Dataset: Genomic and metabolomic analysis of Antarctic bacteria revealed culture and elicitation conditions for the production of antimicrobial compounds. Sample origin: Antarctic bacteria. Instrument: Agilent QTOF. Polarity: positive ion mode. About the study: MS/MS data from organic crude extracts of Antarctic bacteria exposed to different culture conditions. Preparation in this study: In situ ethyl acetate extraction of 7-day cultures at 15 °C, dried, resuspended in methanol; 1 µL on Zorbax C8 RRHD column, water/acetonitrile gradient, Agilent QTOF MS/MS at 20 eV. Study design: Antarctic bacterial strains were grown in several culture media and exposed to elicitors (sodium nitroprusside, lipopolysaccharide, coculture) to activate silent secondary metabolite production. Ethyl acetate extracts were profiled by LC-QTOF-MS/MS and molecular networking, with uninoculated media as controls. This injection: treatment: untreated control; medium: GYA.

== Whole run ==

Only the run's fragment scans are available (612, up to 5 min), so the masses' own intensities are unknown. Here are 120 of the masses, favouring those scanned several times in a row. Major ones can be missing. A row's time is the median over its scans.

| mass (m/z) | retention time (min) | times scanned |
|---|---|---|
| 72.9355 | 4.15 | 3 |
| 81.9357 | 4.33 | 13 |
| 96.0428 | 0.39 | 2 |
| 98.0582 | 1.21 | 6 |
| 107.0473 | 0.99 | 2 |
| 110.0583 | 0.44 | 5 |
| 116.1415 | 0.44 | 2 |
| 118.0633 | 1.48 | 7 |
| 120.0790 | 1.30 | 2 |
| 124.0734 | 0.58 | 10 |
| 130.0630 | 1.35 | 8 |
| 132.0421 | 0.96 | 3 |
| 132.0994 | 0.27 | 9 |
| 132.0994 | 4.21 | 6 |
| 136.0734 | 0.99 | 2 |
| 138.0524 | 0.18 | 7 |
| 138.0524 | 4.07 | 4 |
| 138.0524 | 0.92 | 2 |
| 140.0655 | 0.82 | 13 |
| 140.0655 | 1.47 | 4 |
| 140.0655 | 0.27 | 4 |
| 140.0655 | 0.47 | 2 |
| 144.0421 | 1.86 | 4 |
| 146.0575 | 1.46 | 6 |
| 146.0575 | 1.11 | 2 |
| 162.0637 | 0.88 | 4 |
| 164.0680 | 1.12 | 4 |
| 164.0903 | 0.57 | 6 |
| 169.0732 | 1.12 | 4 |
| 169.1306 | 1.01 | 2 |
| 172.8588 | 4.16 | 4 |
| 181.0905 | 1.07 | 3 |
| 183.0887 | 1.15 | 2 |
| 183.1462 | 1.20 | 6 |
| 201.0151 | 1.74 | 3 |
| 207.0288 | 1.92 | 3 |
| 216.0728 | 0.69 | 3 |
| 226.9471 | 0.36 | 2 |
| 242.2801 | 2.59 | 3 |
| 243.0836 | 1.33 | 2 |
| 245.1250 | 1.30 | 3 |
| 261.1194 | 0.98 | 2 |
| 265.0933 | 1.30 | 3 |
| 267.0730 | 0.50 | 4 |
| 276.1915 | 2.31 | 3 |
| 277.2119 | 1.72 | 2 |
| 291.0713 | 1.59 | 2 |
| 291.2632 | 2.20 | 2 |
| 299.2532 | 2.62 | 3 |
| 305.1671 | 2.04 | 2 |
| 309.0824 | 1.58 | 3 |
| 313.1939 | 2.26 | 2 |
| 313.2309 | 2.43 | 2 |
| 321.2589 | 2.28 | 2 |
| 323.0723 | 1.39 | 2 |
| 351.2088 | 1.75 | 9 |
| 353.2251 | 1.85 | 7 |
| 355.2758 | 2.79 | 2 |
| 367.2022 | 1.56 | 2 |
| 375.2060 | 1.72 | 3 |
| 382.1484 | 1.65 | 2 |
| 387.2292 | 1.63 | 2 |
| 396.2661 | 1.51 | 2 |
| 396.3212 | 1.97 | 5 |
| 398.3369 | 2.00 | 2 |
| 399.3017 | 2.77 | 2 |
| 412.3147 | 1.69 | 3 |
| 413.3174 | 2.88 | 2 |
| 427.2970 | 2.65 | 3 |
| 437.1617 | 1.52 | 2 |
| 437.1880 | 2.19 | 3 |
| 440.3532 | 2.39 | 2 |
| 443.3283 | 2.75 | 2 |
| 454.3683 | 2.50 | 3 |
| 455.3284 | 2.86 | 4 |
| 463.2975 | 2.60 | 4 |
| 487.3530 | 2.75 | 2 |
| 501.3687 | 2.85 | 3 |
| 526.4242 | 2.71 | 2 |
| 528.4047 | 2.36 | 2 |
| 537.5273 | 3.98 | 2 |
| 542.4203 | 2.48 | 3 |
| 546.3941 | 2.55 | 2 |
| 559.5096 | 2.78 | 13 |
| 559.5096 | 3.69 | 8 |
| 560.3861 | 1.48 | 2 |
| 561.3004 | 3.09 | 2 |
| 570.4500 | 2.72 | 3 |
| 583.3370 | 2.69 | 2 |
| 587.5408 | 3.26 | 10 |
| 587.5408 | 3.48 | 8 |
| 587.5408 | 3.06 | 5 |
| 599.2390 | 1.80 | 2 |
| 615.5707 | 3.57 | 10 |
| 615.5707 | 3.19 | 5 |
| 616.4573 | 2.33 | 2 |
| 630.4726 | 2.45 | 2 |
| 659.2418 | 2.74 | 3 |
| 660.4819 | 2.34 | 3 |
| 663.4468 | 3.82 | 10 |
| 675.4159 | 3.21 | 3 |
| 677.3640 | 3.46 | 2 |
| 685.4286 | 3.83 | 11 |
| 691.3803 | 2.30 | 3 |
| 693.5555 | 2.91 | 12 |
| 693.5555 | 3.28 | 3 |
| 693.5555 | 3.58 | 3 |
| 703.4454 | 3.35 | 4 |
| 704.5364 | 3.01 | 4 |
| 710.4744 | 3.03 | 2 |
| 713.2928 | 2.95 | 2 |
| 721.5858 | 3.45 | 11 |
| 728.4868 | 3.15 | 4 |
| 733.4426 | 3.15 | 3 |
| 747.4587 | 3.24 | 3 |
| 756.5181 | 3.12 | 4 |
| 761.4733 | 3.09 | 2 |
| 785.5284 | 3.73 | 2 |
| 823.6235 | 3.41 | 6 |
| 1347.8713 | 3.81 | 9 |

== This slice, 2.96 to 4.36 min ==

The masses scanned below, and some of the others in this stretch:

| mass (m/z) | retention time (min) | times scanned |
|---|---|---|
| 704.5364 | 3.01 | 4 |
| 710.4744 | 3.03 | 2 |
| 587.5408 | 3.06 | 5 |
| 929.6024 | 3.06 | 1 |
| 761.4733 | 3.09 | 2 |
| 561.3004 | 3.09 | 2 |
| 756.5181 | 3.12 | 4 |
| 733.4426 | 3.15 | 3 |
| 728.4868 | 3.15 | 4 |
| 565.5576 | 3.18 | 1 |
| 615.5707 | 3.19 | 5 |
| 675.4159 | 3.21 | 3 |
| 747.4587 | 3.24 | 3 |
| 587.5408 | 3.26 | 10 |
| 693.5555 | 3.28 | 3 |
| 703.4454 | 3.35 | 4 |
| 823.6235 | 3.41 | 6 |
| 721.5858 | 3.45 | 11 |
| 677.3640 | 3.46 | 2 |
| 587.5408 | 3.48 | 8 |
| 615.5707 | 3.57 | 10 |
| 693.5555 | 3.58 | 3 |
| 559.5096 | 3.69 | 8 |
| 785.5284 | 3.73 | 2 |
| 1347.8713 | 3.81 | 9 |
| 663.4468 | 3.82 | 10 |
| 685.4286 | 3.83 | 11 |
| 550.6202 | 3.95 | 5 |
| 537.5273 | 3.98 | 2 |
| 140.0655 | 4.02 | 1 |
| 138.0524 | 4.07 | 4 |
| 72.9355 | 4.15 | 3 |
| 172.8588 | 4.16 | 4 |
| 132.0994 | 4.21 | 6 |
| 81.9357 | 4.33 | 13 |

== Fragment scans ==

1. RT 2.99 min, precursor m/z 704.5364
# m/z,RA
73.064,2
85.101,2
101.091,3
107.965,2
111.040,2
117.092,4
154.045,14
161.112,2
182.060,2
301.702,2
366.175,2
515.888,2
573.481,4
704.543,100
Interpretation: Low-mass fragments fit 117.092 C6H13O2+, 85.101 C6H13+. Formula: undetermined. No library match.

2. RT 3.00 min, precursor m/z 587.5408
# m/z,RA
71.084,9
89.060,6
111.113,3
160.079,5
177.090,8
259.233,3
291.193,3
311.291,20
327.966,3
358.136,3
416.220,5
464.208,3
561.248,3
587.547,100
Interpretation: Tentative composition C36H72N2NaO2+. Another ion of the same compound would help confirm this.

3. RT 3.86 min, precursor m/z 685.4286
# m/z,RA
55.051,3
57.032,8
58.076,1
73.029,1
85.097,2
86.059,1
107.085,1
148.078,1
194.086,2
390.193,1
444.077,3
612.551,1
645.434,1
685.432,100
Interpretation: Tentative composition C42H63NaO4P+. Another ion of the same compound would help confirm this. Estimated probability 0.63.
Peak formulas, by exact mass: 57.032 C3H5O+; 107.085 C8H11+; 685.432 C42H63NaO4P+ (precursor)

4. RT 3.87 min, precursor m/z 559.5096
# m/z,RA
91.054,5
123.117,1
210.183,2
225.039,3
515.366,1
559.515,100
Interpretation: Likely formula C34H68N2O2 ([M+Na]+, ion C34H68N2NaO2+). Another ion of the same compound would help confirm this. Estimated probability 0.77.
Peak formulas, by exact mass: 91.054 C7H7+; 123.117 C9H15+; 559.515 C34H68N2NaO2+ (precursor)

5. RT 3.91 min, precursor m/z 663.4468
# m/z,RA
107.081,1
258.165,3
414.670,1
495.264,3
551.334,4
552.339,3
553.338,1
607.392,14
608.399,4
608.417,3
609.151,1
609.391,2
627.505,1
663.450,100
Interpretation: Likely formula C42H63O4P ([M+H]+, ion C42H64O4P+). This scan alone may not settle the call. Estimated probability 0.74.
Peak formulas, by exact mass: 495.264 C30H40O4P+; 553.338 C34H50O4P+; 607.392 C38H56O4P+; 663.450 C42H64O4P+ (precursor)
Structure candidates for C42H63O4P [M+H]+, most likely first: 0.17 Tris(2,4-di-tert-butylphenyl)phosphate, CC(C)(C)c1ccc(OP(=O)(Oc2ccc(C(C)(C)C)cc2C(C)(C)C)Oc2ccc(C(C)(C)C)cc2C(C)(C)C)c(C(C)(C)C)c1; 0.03 tris(2,6-ditert-butylphenyl) phosphate, CC(C)(C)c1cccc(C(C)(C)C)c1OP(=O)(Oc1c(C(C)(C)C)cccc1C(C)(C)C)Oc1c(C(C)(C)C)cccc1C(C)(C)C; 0.80 none of these

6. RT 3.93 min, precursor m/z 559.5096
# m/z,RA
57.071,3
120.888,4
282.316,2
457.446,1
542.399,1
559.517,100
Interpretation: Likely formula C34H68N2O2 ([M+Na]+, ion C34H68N2NaO2+). Another ion of the same compound would help confirm this. Estimated probability 0.75.
Peak formulas, by exact mass: 57.071 C4H9+; 282.316 C19H40N+; 559.517 C34H68N2NaO2+ (precursor)

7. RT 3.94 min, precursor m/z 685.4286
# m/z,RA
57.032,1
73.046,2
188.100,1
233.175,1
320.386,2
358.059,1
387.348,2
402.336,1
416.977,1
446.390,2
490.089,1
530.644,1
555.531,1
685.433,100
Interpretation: Appears at about the same time as scan 5, and the two masses fit one molecule, C42H63O4P, as [M+H]+ there and [M+Na]+ here. That would make the ion C42H63NaO4P+.

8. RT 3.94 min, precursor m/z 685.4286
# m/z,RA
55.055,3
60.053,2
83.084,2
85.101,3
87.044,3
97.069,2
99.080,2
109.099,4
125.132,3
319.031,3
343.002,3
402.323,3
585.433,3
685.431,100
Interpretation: Elutes with scan 5, and the two masses fit one molecule, C42H63O4P, as [M+H]+ there and [M+Na]+ here. The ion is then C42H63NaO4P+.
Peak formulas, by exact mass: 55.055 C4H7+; 83.084 C6H11+; 85.101 C6H13+; 99.080 C6H11O+; 125.132 C9H17+; 685.431 C42H63NaO4P+ (precursor)

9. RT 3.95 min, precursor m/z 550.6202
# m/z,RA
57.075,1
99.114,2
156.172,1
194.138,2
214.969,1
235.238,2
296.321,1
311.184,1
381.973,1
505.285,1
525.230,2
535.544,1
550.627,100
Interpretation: Tentative composition C38H80N+. This scan alone may not settle the call.

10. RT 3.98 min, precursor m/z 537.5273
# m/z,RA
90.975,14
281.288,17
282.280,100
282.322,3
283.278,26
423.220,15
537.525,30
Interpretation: Likely formula C34H68N2O2 ([M+H]+, ion C34H69N2O2+). This scan alone may not settle the call. Estimated probability 0.80.
Peak formulas, by exact mass: 282.280 C18H36NO+
Structure candidates for C34H68N2O2 [M+H]+, most likely first: 0.36 N-[2-(hexadecanoylamino)ethyl]hexadecanamide, CCCCCCCCCCCCCCCC(=O)NCCNC(=O)CCCCCCCCCCCCCCC; 0.64 none of these

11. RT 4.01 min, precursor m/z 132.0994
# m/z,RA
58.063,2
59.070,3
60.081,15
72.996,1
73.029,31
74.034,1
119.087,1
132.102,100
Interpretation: Likely formula C6H13NO2 ([M+H]+, ion C6H14NO2+). Estimated probability 0.77.
Peak formulas, by exact mass: 60.081 C3H10N+; 73.029 C3H5O2+; 132.102 C6H14NO2+ (precursor)

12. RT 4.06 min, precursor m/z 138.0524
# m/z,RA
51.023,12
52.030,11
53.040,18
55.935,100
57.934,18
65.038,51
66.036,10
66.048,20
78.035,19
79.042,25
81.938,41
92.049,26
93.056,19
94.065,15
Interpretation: Low-mass fragments fit 53.040 C4H5+. Formula: undetermined. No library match.

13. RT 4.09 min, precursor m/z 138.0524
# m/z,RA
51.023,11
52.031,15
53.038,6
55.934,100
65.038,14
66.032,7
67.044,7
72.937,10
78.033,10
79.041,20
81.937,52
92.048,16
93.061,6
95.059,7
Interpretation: Precursor loses CH2O2 to 92.048. Formula: undetermined. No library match.

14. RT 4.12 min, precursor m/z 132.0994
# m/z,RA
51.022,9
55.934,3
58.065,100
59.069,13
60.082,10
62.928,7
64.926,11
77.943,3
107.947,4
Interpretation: Low-mass fragments fit 58.065 C3H8N+. Formula: undetermined. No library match.

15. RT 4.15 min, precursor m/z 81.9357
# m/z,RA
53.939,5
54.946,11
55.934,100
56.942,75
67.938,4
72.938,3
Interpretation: Likely inorganic or metal-containing ion. Estimated probability 0.80.

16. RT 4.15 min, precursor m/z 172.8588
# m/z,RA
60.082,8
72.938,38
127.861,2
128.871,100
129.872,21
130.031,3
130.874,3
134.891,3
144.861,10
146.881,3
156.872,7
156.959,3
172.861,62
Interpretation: Likely inorganic or metal-containing ion. Estimated probability 0.80.

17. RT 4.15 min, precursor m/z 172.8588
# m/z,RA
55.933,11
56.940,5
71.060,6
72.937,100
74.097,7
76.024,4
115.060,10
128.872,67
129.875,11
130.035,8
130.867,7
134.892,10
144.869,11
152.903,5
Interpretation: Likely inorganic or metal-containing ion. Estimated probability 0.80.

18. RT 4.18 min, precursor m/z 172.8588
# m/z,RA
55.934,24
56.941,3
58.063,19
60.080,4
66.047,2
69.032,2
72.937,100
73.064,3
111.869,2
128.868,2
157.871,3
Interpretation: Likely inorganic or metal-containing ion. Estimated probability 0.80.

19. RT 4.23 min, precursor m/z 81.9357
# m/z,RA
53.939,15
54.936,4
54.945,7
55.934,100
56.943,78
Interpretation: Likely inorganic or metal-containing ion. Estimated probability 0.80.

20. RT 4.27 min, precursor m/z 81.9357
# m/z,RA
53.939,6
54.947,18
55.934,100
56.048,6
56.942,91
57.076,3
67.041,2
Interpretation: Likely inorganic or metal-containing ion. Estimated probability 0.80.

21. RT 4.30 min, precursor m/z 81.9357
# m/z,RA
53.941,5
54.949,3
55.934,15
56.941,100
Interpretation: Likely inorganic or metal-containing ion. Estimated probability 0.80.

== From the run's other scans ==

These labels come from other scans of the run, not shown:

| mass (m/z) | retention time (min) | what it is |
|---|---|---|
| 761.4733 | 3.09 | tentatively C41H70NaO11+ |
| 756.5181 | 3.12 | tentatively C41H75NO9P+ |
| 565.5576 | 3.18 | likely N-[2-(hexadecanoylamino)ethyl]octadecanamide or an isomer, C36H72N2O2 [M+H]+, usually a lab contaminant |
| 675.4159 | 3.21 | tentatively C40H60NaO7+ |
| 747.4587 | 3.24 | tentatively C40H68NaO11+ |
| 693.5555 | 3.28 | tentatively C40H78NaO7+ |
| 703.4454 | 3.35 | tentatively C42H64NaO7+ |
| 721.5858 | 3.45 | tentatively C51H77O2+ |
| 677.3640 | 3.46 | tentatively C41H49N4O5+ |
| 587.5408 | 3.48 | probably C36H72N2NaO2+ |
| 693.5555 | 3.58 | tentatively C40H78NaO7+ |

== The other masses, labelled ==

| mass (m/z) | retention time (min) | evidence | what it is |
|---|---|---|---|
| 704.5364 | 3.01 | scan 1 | unknown |
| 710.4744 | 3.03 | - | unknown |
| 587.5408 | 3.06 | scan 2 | tentatively C36H72N2NaO2+ |
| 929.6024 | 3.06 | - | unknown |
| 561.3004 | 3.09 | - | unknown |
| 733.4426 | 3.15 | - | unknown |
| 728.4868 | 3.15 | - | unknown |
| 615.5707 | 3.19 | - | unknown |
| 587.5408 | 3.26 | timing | probably [M+Na]+ of the molecule that gives 565.5576 (likely N-[2-(hexadecanoylamino)ethyl]octadecanamide or an isomer), usually a lab contaminant |
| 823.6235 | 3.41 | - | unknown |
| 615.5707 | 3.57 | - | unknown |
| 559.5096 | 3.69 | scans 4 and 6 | probably C34H68N2O2 [M+Na]+ |
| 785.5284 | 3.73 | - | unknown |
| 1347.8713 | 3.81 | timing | probably [2M+Na]+ of the molecule that gives 663.4468 (C42H63O4P) |
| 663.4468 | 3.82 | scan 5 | probably C42H63O4P [M+H]+ |
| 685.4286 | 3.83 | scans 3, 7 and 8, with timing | probably [M+Na]+ of the molecule that gives 663.4468 (C42H63O4P) |
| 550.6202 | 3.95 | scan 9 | tentatively C38H80N+ |
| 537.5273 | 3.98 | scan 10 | probably C34H68N2O2 [M+H]+ |
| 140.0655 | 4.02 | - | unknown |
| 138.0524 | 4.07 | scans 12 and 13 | unknown |
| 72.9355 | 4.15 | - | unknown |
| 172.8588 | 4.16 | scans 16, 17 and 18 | probably an inorganic or metal-containing ion |
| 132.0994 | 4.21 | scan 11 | probably C6H13NO2 [M+H]+ |
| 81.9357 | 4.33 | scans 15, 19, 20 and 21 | probably an inorganic or metal-containing ion |

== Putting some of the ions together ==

- At 3.18 min, 2 masses probably come from one molecule, likely N-[2-(hexadecanoylamino)ethyl]octadecanamide or an isomer (C36H72N2O2), usually a lab contaminant: 565.5576 [M+H]+ and 587.5408 [M+Na]+.
- At 3.82 min, 3 masses probably come from one molecule, C42H63O4P: 663.4468 [M+H]+, 685.4286 [M+Na]+ and 1347.8713 [2M+Na]+.